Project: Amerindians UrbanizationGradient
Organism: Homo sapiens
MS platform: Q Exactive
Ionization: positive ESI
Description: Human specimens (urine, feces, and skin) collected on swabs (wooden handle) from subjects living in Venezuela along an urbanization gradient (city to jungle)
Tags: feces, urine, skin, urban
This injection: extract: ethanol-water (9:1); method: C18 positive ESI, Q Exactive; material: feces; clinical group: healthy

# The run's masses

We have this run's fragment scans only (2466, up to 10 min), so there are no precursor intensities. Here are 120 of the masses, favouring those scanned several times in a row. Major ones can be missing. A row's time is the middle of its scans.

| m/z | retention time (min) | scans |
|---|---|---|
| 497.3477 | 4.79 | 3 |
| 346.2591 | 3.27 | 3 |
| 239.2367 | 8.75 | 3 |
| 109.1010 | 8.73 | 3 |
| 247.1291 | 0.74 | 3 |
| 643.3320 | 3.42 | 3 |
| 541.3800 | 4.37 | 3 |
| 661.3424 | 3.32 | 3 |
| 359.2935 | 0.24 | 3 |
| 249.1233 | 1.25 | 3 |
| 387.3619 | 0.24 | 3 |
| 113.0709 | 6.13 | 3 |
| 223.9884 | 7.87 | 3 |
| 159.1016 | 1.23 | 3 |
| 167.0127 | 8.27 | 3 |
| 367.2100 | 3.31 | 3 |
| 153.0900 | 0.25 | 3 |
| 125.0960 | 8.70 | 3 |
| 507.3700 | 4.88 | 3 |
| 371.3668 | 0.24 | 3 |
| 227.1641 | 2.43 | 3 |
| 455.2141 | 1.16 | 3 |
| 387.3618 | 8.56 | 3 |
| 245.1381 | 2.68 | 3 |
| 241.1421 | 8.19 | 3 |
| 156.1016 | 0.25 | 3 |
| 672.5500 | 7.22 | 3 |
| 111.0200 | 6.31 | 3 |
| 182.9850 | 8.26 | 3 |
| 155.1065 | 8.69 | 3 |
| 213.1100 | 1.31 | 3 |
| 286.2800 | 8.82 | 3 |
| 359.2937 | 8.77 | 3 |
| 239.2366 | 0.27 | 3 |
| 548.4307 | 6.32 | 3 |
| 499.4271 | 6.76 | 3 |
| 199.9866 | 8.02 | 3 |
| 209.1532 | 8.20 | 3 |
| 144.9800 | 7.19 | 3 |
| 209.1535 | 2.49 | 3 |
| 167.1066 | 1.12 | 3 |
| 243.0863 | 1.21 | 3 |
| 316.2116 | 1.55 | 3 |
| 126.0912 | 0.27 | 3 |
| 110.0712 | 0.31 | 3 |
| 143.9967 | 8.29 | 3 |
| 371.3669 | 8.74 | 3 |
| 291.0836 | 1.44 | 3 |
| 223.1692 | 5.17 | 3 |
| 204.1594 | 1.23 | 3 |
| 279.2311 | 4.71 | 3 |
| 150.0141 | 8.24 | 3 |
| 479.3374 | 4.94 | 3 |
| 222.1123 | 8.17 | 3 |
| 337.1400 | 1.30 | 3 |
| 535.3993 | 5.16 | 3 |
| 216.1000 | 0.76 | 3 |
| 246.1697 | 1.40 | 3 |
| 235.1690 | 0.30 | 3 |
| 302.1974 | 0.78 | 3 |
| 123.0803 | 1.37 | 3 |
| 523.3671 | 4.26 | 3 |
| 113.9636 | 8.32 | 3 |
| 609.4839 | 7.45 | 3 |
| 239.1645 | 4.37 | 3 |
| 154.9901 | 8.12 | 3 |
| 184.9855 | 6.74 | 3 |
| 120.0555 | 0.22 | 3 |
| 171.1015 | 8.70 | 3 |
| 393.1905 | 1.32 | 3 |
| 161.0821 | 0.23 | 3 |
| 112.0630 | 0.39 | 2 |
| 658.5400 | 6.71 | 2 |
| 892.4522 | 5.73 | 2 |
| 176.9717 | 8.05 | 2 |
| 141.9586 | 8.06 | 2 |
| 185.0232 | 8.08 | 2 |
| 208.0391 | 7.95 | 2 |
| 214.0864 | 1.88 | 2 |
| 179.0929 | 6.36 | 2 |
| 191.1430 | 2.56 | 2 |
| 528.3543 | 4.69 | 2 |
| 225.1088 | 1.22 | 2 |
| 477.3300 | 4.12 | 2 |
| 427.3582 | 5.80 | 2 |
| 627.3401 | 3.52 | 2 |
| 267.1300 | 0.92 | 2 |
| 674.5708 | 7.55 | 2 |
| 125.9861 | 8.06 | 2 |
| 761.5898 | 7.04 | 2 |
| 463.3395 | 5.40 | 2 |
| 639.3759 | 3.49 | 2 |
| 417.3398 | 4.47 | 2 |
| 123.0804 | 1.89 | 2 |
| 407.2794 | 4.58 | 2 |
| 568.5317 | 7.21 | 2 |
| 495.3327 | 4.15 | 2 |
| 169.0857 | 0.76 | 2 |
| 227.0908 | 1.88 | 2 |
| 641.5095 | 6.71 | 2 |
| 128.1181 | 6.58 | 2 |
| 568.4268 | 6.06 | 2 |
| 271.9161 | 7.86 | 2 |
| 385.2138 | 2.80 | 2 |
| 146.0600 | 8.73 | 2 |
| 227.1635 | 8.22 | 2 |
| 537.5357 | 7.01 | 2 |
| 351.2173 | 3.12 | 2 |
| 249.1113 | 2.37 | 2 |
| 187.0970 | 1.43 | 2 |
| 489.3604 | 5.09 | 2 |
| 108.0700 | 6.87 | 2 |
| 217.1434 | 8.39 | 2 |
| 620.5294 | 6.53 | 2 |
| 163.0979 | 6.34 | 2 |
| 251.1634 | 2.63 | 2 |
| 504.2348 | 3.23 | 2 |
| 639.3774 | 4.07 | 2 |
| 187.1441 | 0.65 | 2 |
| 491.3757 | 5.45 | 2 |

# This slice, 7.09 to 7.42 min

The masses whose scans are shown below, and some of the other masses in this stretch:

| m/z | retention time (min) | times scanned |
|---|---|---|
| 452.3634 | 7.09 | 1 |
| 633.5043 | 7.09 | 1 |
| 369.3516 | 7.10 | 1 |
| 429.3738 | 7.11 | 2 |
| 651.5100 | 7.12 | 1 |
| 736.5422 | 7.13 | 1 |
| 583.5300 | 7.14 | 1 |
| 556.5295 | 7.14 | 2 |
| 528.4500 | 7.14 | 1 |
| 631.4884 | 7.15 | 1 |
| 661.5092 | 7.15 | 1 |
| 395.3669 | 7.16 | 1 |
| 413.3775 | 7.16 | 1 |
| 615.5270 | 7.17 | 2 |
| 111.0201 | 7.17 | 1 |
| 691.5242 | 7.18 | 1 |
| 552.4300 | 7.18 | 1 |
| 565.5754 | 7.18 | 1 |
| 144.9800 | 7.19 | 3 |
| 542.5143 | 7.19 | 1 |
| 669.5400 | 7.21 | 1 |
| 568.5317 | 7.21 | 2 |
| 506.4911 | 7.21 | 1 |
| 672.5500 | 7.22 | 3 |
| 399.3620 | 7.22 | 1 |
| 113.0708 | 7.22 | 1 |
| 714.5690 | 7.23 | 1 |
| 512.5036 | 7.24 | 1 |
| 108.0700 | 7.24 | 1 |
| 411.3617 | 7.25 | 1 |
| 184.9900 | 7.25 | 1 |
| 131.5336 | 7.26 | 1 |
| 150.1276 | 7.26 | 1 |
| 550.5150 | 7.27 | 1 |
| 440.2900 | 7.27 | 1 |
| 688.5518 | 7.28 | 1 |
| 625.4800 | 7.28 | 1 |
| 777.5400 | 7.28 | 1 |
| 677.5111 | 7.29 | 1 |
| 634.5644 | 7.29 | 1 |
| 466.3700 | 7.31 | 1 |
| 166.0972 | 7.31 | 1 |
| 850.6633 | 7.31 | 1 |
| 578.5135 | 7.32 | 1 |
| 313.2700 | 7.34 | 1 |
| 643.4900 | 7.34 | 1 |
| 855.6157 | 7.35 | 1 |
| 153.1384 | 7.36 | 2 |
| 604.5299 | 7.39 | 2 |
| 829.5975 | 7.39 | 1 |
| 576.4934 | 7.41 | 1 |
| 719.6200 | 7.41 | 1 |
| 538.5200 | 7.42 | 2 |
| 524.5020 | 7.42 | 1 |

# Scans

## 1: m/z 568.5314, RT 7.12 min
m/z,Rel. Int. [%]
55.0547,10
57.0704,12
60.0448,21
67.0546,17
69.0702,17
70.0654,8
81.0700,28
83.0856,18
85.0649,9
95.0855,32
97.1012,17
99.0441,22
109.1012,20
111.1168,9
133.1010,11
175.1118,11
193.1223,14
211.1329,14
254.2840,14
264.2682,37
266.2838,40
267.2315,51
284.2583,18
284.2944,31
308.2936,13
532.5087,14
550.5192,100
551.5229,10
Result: A weak lead: Cer 35:1;O3, C35H69NO4, [M+H]+. Estimated probability 0.61.
Annotated peaks:
55.0547: C4H7+
57.0704: C4H9+
60.0448: C2H6NO+
67.0546: C5H7+
69.0702: C5H9+
70.0654: C4H8N+
81.0700: C6H9+
83.0856: C6H11+
85.0649: C5H9O+
95.0855: C7H11+
97.1012: C7H13+
99.0441: C5H7O2+
109.1012: C8H13+
111.1168: C8H15+
175.1118: C12H15O+
193.1223: C12H17O2+
211.1329: C12H19O3+
254.2840: C17H36N+
264.2682: C18H34N+
266.2838: C18H36N+
267.2315: C17H31O2+
284.2583: C17H34NO2+
284.2944: C18H38NO+
308.2936: C20H38NO+
532.5087: C35H66NO2+
550.5192: C35H68NO3+

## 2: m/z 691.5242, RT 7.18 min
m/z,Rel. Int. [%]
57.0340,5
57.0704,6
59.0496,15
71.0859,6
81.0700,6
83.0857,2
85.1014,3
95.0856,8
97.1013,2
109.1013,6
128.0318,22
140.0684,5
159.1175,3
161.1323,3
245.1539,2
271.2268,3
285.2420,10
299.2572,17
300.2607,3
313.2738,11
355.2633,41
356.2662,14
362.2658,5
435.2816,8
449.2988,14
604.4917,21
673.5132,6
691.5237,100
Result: Tentatively CCCCCCCCCCCCCCCCC(=O)OC(CCCCCCCC)CCCCCCC(=O)NCC(=O)NC(CO)C(=O)O or a related isomer (C38H72N2O7, [M+Na]+). Another ion of the same compound would help confirm this. Estimated probability 0.51.
Annotated peaks:
57.0340: C3H5O+
57.0704: C4H9+
59.0496: C3H7O+
71.0859: C5H11+
81.0700: C6H9+
83.0857: C6H11+
85.1014: C6H13+
95.0856: C7H11+
97.1013: C7H13+
109.1013: C8H13+
128.0318: C3H7NNaO3+
140.0684: C5H11NNaO2+
159.1175: C12H15+
161.1323: C12H17+
245.1539: C16H21O2+
271.2268: C16H31O3+
285.2420: C17H33O3+
299.2572: C18H35O3+
313.2738: C19H37O3+
355.2633: C24H35O2+
362.2658: C20H37NNaO3+
435.2816: C22H40N2NaO5+
449.2988: C23H42N2NaO5+
673.5132: C38H70N2NaO6+
691.5237: C38H72N2NaO7+ (precursor)

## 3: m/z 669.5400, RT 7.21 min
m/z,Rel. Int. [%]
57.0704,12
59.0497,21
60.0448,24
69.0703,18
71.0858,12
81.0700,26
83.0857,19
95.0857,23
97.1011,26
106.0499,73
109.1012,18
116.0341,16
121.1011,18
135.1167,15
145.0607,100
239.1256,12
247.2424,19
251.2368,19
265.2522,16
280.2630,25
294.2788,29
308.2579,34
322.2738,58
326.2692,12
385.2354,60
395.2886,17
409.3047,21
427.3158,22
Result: Appears at about the same time as scan 2, and together they fit one molecule, C38H72N2O7, as [M+Na]+ there and [M+H]+ here. So this ion is probably C38H73N2O7+.
Annotated peaks:
57.0704: C4H9+
59.0497: C3H7O+
60.0448: C2H6NO+
69.0703: C5H9+
71.0858: C5H11+
81.0700: C6H9+
83.0857: C6H11+
95.0857: C7H11+
97.1011: C7H13+
106.0499: C3H8NO3+
109.1012: C8H13+
116.0341: C4H6NO3+
145.0607: C5H9N2O3+
247.2424: C18H31+
251.2368: C17H31O+
265.2522: C18H33O+
280.2630: C18H34NO+
294.2788: C19H36NO+
308.2579: C19H34NO2+
322.2738: C20H36NO2+
326.2692: C19H36NO3+
385.2354: C19H33N2O6+
409.3047: C23H41N2O4+
427.3158: C23H43N2O5+
Ranked candidates for C38H72N2O7 [M+H]+:
0.07 CC(C)CCCCCCCCCCCCC(=O)OC(CCCCCCCCCCCC(C)C)CC(=O)NCC(=O)NC(CO)C(=O)O (in silico)
0.03 CCCCCCCCCCCCCCC(=O)OC(CCCCCCCCC)CCCCCCCC(=O)NCC(=O)NC(CO)C(=O)O
0.03 CC(C)CCCCCCCCCCCCC(CC(=O)NCC(=O)NC(CO)C(=O)O)OC(=O)CCCCCCCCCCCC(C)C (in silico)
0.87 something else

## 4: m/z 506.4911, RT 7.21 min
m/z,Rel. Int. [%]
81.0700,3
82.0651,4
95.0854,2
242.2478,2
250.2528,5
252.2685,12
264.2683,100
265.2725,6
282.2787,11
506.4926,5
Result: Cer 18:1;O2/15:0, C33H65NO3, [M+H-H2O]+; ceramide by its class-specific fragments.
Annotated peaks:
250.2528: C17H32N+
252.2685: C17H34N+
264.2683: C18H34N+
282.2787: C18H36NO+
506.4926: C33H64NO2+ (precursor)

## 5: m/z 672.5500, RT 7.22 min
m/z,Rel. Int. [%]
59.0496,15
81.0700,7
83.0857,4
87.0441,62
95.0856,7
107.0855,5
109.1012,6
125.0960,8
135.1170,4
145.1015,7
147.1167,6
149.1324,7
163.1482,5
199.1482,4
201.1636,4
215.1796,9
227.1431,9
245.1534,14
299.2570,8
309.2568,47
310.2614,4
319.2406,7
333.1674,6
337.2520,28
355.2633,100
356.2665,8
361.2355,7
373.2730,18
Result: Likely formula C37H70N2O7 ([M+NH4]+, ion C37H74N3O7+). Estimated probability 0.80. Likely class: Carboxylic acids and derivatives. A better scan would help confirm this.
Annotated peaks:
59.0496: C3H7O+
81.0700: C6H9+
87.0441: C4H7O2+
95.0856: C7H11+
107.0855: C8H11+
109.1012: C8H13+
125.0960: C8H13O+
145.1015: C11H13+
147.1167: C11H15+
149.1324: C11H17+
163.1482: C12H19+
201.1636: C15H21+
215.1796: C16H23+
227.1431: C16H19O+
245.1534: C16H21O2+
309.2568: C23H33+
319.2406: C24H31+
333.1674: C14H25N2O7+
337.2520: C24H33O+
355.2633: C24H35O2+
Ranked candidates for C37H70N2O7 [M+NH4]+:
0.22 CC(C)CCCCCCCCCCCC(=O)OC(CCCCCCCCCCCC(C)C)CC(=O)NCC(=O)NC(CO)C(=O)O
0.78 something else

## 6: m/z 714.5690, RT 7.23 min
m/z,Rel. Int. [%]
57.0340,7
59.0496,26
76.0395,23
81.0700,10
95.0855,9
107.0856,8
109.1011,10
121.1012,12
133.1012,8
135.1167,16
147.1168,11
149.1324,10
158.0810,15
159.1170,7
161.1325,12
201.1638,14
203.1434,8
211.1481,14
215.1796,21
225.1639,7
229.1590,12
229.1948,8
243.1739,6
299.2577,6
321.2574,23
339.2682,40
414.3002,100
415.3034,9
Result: Likely formula C44H75NO6 ([M+H]+, ion C44H76NO6+). Estimated probability 0.80. Likely class: Steroids and steroid derivatives.
Annotated peaks:
57.0340: C3H5O+
59.0496: C3H7O+
76.0395: C2H6NO2+
81.0700: C6H9+
95.0855: C7H11+
107.0856: C8H11+
109.1011: C8H13+
147.1168: C11H15+
149.1324: C11H17+
158.0810: C7H12NO3+
159.1170: C12H15+
161.1325: C12H17+
201.1638: C15H21+
203.1434: C14H19O+
211.1481: C16H19+
215.1796: C16H23+
225.1639: C17H21+
229.1590: C16H21O+
229.1948: C17H25+
243.1739: C17H23O+
299.2577: C18H35O3+
321.2574: C24H33+
339.2682: C24H35O+
414.3002: C26H40NO3+
Ranked candidates for C44H75NO6 [M+H]+:
0.12 CCCCCCCCC=CCCCCCCCC(=O)OC1CCC2(C)C(CCC3C2CC(O)C2(C)C(C(C)CCC(=O)NCC(=O)O)CCC32)C1 (in silico)
0.04 CCCCCCCCC=CCCCCCCCC(=O)OC1CC2CC(O)CCC2(C)C2CCC3(C)C(C(C)CCC(=O)NCC(=O)O)CCC3C12 (in silico)
0.84 something else

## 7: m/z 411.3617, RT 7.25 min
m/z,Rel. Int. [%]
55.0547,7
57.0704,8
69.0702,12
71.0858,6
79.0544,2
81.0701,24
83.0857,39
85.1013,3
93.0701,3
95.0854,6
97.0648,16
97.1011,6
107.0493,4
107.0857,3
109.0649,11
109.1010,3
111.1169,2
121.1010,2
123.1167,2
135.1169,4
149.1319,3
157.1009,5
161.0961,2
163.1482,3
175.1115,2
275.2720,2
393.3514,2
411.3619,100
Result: [M+H]+ of C29H46O; best candidate, uncertain: Stigmasta-4,22-dien-3-one, CCC(C=CC(C)C1CCC2C3CCC4=CC(=O)CCC4(C)C3CCC12C)C(C)C. Estimated probability 0.56. Likely class: Steroids and steroid derivatives.
Annotated peaks:
55.0547: C4H7+
57.0704: C4H9+
69.0702: C5H9+
71.0858: C5H11+
79.0544: C6H7+
81.0701: C6H9+
83.0857: C6H11+
85.1013: C6H13+
93.0701: C7H9+
95.0854: C7H11+
97.0648: C6H9O+
97.1011: C7H13+
107.0493: C7H7O+
107.0857: C8H11+
109.0649: C7H9O+
109.1010: C8H13+
111.1169: C8H15+
123.1167: C9H15+
149.1319: C11H17+
157.1009: C12H13+
161.0961: C11H13O+
163.1482: C12H19+
175.1115: C12H15O+
275.2720: C20H35+
393.3514: C29H45+
411.3619: C29H47O+ (precursor)
Ranked candidates for C29H46O [M+H]+:
0.56 Stigmasta-4,22-dien-3-one, CCC(C=CC(C)C1CCC2C3CCC4=CC(=O)CCC4(C)C3CCC12C)C(C)C
0.44 something else

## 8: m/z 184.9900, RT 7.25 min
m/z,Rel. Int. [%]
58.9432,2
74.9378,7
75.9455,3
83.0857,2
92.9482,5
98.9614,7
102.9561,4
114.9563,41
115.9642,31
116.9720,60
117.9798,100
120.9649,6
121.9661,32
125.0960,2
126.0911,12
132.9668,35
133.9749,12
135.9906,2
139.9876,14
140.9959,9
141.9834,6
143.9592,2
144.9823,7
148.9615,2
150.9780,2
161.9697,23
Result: Reads as inorganic or metal-containing ion. Estimated probability 0.80.

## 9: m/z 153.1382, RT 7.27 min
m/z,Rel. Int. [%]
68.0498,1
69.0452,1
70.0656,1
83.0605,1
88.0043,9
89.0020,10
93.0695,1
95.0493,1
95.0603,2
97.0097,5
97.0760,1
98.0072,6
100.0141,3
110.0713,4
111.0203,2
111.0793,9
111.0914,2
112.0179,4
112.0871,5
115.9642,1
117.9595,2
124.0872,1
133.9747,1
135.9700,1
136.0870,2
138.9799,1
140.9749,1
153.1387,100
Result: The ion is C9H17N2+. Another ion of the same compound would help confirm this.

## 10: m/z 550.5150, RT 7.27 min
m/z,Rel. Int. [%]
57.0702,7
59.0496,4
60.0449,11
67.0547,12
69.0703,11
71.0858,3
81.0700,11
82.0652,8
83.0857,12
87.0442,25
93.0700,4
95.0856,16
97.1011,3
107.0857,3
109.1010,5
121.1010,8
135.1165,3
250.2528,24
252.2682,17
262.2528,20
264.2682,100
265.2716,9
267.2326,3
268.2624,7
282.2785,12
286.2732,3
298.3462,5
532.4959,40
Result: By mass alone: 95.0856 C7H11+, 87.0442 C4H7O2+, 83.0857 C6H11+, 82.0652 C5H8N+, 81.0700 C6H9+, 69.0703 C5H9+, 67.0547 C5H7+, 60.0449 C2H6NO+, 57.0702 C4H9+. No confident formula. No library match.

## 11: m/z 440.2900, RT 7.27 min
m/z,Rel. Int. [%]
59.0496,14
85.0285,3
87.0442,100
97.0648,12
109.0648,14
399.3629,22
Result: By mass alone: 87.0442 C4H7O2+, 59.0496 C3H7O+. Formula candidates: C26H38N3O3+, score 0.45. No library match.

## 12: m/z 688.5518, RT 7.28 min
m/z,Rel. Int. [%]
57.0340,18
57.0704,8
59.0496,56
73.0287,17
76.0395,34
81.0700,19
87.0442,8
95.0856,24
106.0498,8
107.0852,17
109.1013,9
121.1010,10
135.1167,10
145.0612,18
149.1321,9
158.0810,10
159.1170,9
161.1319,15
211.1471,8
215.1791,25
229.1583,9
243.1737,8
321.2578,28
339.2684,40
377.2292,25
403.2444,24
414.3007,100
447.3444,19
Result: By mass alone: 161.1319 C12H17+, 159.1170 C12H15+, 149.1321 C11H17+, 109.1013 C8H13+, 107.0852 C8H11+, 106.0498 C3H8NO3+, 95.0856 C7H11+, 87.0442 C4H7O2+, 81.0700 C6H9+, 76.0395 C2H6NO2+, 73.0287 C3H5O2+, 59.0496 C3H7O+, 57.0704 C4H9+, 57.0340 C3H5O+. No confident formula. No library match.

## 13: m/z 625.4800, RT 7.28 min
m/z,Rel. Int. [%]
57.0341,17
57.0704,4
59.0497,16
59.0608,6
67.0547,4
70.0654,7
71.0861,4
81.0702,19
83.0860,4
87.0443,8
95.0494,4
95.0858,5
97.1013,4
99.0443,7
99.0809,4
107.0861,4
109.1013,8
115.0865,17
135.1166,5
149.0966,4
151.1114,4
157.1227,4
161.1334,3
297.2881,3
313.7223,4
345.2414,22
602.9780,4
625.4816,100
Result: By mass alone: 161.1334 C12H17+, 157.1227 C9H17O2+, 149.0966 C10H13O+, 115.0865 C5H11N2O+, 109.1013 C8H13+, 107.0861 C8H11+, 99.0809 C6H11O+, 97.1013 C7H13+, 95.0858 C7H11+, 87.0443 C4H7O2+, 83.0860 C6H11+, 81.0702 C6H9+, 71.0861 C5H11+, 70.0654 C4H8N+, 67.0547 C5H7+, 59.0608 C2H7N2+, 59.0497 C3H7O+, 57.0704 C4H9+, 57.0341 C3H5O+. Formula candidates: C35H65N2O7+, score 0.14. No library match.

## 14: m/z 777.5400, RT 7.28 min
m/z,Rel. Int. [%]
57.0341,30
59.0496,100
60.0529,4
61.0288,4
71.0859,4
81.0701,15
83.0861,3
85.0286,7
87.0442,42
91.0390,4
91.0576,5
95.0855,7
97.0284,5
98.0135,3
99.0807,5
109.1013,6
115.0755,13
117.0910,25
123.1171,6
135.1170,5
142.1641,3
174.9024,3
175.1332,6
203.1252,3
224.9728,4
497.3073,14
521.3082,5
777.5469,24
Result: By mass alone: 123.1171 C9H15+, 109.1013 C8H13+, 95.0855 C7H11+, 87.0442 C4H7O2+, 85.0286 C4H5O2+, 81.0701 C6H9+, 59.0496 C3H7O+, 57.0341 C3H5O+. No confident formula. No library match.

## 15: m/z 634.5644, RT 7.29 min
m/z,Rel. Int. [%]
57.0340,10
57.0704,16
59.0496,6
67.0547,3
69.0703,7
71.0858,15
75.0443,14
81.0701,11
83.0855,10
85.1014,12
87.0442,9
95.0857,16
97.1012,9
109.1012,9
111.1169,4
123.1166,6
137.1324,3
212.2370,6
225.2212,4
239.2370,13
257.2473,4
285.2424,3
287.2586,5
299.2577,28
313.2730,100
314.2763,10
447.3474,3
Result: By mass alone: 123.1166 C9H15+, 109.1012 C8H13+, 97.1012 C7H13+, 95.0857 C7H11+, 87.0442 C4H7O2+, 85.1014 C6H13+, 83.0855 C6H11+, 81.0701 C6H9+, 75.0443 C3H7O2+, 71.0858 C5H11+, 69.0703 C5H9+, 59.0496 C3H7O+, 57.0704 C4H9+, 57.0340 C3H5O+. No confident formula. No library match.

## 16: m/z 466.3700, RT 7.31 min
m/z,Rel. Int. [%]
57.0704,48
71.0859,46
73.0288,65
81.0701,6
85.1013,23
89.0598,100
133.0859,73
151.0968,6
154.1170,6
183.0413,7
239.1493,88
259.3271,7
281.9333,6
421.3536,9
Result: Ion formula probably C24H52NO7+. A better scan would help confirm this. Estimated probability 0.62.
Annotated peaks:
57.0704: C4H9+
71.0859: C5H11+
73.0288: C3H5O2+
81.0701: C6H9+
85.1013: C6H13+
151.0968: C6H15O4+
239.1493: C10H23O6+
421.3536: C23H49O6+

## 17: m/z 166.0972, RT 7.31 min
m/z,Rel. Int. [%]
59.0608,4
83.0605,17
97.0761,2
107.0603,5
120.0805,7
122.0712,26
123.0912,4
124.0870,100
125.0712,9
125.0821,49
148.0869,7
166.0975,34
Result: Likely formula C8H11N3O ([M+H]+, ion C8H12N3O+). Estimated probability 0.89.
Annotated peaks:
83.0605: C4H7N2+
107.0603: C6H7N2+
122.0712: C6H8N3+
123.0912: C7H11N2+
124.0870: C6H10N3+
125.0712: C6H9N2O+
148.0869: C8H10N3+
166.0975: C8H12N3O+ (precursor)
Ranked candidates for C8H11N3O [M+H]+:
0.09 N-(2,5-dimethylpyrimidin-4-yl)acetamide, CC(=O)Nc1nc(C)ncc1C (in silico)
0.04 CC(=O)Nc1cnc(C)nc1C (in silico)
0.04 CC(=O)Nc1nc(C)cnc1C (in silico)
0.83 something else

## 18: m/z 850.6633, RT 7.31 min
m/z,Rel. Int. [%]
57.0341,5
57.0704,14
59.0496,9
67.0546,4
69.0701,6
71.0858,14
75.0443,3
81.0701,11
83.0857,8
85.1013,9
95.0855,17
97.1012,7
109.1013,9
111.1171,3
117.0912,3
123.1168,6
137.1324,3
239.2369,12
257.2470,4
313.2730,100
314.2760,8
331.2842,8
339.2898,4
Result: A weak lead: PC 42:3, C50H94NO8P, [M+H-H2O]+. A better scan would help confirm this. Estimated probability 0.57.
Annotated peaks:
57.0341: C3H5O+
57.0704: C4H9+
59.0496: C3H7O+
67.0546: C5H7+
69.0701: C5H9+
71.0858: C5H11+
81.0701: C6H9+
83.0857: C6H11+
85.1013: C6H13+
95.0855: C7H11+
97.1012: C7H13+
109.1013: C8H13+
123.1168: C9H15+
239.2369: C16H31O+
313.2730: C19H37O3+
331.2842: C19H39O4+
339.2898: C21H39O3+

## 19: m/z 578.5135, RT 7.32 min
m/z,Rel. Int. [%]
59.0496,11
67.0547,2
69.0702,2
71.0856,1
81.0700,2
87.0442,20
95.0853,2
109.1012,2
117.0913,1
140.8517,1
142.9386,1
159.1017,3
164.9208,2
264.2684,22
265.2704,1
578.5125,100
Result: Ion formula probably C34H69NNaO4+. Another ion of the same compound would help confirm this. Estimated probability 0.74.
Annotated peaks:
59.0496: C3H7O+
67.0547: C5H7+
69.0702: C5H9+
71.0856: C5H11+
81.0700: C6H9+
87.0442: C4H7O2+
95.0853: C7H11+
109.1012: C8H13+
117.0913: C6H13O2+
159.1017: C8H15O3+
264.2684: C18H34N+
578.5125: C34H69NNaO4+ (precursor)

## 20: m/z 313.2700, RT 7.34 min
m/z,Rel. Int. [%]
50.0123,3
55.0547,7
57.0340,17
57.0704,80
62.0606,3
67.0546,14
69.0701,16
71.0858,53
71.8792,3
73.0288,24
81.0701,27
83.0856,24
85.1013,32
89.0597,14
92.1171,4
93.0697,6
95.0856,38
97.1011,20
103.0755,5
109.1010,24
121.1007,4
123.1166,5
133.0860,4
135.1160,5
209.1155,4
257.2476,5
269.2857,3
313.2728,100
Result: By mass alone: 109.1010 C8H13+, 97.1011 C7H13+, 95.0856 C7H11+, 93.0697 C7H9+, 89.0597 C4H9O2+, 85.1013 C6H13+, 83.0856 C6H11+, 81.0701 C6H9+, 73.0288 C3H5O2+, 71.0858 C5H11+, 69.0701 C5H9+, 67.0546 C5H7+, 57.0704 C4H9+, 57.0340 C3H5O+, 55.0547 C4H7+. No confident formula. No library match.

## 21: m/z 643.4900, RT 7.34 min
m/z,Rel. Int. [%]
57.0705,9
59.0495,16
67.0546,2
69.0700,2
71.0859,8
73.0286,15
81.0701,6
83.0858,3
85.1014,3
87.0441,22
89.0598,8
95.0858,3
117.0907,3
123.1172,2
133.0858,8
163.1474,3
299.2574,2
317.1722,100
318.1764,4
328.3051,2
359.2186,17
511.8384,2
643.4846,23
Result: By mass alone: 89.0598 C4H9O2+, 87.0441 C4H7O2+, 81.0701 C6H9+, 73.0286 C3H5O2+, 71.0859 C5H11+, 59.0495 C3H7O+, 57.0705 C4H9+. Formula candidates: C35H67N2O8+, score 0.12. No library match.

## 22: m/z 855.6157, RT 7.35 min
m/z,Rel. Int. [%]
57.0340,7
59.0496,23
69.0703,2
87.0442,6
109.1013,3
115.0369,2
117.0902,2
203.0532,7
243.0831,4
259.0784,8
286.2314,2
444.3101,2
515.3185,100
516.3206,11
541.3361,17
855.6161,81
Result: By mass alone: 87.0442 C4H7O2+, 59.0496 C3H7O+, 57.0340 C3H5O+. No confident formula. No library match.

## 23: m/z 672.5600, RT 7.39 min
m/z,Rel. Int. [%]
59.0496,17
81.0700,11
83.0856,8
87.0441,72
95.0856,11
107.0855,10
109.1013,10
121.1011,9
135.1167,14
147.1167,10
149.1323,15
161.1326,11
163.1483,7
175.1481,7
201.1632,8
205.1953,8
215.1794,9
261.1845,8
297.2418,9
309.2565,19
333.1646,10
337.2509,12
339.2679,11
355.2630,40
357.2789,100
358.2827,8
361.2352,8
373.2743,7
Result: Ion formula probably C42H74NO5+. A better scan would help confirm this. Estimated probability 0.59.
Annotated peaks:
59.0496: C3H7O+
81.0700: C6H9+
83.0856: C6H11+
87.0441: C4H7O2+
95.0856: C7H11+
107.0855: C8H11+
109.1013: C8H13+
147.1167: C11H15+
149.1323: C11H17+
161.1326: C12H17+
163.1483: C12H19+
175.1481: C13H19+
201.1632: C15H21+
205.1953: C15H25+
215.1794: C16H23+
261.1845: C17H25O2+
297.2418: C18H33O3+
309.2565: C23H33+
337.2509: C24H33O+
339.2679: C24H35O+
355.2630: C24H35O2+
357.2789: C24H37O2+
361.2352: C22H33O4+
373.2743: C24H37O3+
Ranked candidates for C42H70O5 [M+NH4]+:
0.07 CCCCCC=CCC=CCCCCCCCC(=O)OC1CCC2(C)C(CCC3C2CC(O)C2(C)C(C(C)CCC(=O)O)CCC32)C1
0.06 CCCCCC=CCC=CCCCCCCCC(=O)OC1CCC2(C)C(C1)CC(O)C1C2CCC2(C)C(C(C)CCC(=O)O)CCC12 (in silico)
0.87 something else

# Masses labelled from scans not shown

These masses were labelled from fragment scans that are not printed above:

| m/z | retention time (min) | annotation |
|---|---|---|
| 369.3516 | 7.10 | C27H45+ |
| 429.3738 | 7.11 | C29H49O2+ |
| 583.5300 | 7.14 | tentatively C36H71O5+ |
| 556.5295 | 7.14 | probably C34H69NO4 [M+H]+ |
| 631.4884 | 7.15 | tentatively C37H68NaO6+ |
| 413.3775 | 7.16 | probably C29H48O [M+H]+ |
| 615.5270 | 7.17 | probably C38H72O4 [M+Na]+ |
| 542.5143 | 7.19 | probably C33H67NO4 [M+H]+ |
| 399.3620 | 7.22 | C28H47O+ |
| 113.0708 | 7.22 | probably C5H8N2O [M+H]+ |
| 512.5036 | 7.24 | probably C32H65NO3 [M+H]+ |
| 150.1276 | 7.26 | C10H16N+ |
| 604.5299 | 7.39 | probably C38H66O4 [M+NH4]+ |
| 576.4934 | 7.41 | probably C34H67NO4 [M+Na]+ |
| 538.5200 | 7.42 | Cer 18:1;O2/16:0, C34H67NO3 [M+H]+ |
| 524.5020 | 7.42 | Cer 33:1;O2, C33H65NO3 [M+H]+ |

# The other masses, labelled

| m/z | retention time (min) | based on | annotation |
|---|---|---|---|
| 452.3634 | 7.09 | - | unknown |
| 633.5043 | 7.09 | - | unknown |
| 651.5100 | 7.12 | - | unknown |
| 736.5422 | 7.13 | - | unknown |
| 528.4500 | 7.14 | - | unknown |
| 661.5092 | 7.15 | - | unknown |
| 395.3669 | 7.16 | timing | probably [M+H-H2O]+ of the molecule that gives 413.3775 (C29H48O) |
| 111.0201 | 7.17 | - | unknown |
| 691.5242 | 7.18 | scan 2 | tentatively CCCCCCCCCCCCCCCCC(=O)OC(CCCCCCCC)CCCCCCC(=O)NCC(=O)NC(CO)C(=O)O or an isomer, C38H72N2O7 [M+Na]+ |
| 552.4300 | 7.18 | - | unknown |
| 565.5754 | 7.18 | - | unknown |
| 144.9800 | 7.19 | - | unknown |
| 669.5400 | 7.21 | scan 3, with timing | probably [M+H]+ of the molecule that gives 691.5242 (C38H72N2O7) |
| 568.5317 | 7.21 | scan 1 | tentatively Cer 35:1;O3, C35H69NO4 [M+H]+ |
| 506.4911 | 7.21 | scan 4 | Cer 18:1;O2/15:0, C33H65NO3 [M+H-H2O]+ |
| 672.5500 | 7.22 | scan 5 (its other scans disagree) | probably C37H70N2O7 [M+NH4]+ |
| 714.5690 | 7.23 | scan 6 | probably C44H75NO6 [M+H]+ |
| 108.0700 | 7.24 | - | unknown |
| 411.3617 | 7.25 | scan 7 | tentatively Stigmasta-4,22-dien-3-one, C29H46O [M+H]+ |
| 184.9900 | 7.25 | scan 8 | probably an inorganic or metal-containing ion |
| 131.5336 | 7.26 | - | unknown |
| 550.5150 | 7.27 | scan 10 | unknown |
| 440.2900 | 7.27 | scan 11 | unknown |
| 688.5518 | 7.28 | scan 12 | unknown |
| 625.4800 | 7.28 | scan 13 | unknown |
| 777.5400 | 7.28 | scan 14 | unknown |
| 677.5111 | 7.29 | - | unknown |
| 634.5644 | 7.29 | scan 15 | unknown |
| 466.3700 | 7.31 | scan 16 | tentatively C24H52NO7+ |
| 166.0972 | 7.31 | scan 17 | probably C8H11N3O [M+H]+ |
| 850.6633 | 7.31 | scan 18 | tentatively PC 42:3, C50H94NO8P [M+H-H2O]+ |
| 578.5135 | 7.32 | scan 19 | tentatively C34H69NNaO4+ |
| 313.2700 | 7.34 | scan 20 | unknown |
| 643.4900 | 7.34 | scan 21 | unknown |
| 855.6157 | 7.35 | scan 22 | unknown |
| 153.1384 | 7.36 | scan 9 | probably C9H17N2+ |
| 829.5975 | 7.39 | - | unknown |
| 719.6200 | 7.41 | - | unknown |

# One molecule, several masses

- At 7.16 min, 2 masses probably come from one molecule, C29H48O: 413.3775 [M+H]+ and 395.3669 [M+H-H2O]+.
- At 7.18 min, 2 masses probably come from one molecule, tentatively CCCCCCCCCCCCCCCCC(=O)OC(CCCCCCCC)CCCCCCC(=O)NCC(=O)NC(CO)C(=O)O or an isomer (C38H72N2O7): 691.5242 [M+Na]+ and 669.5400 [M+H]+.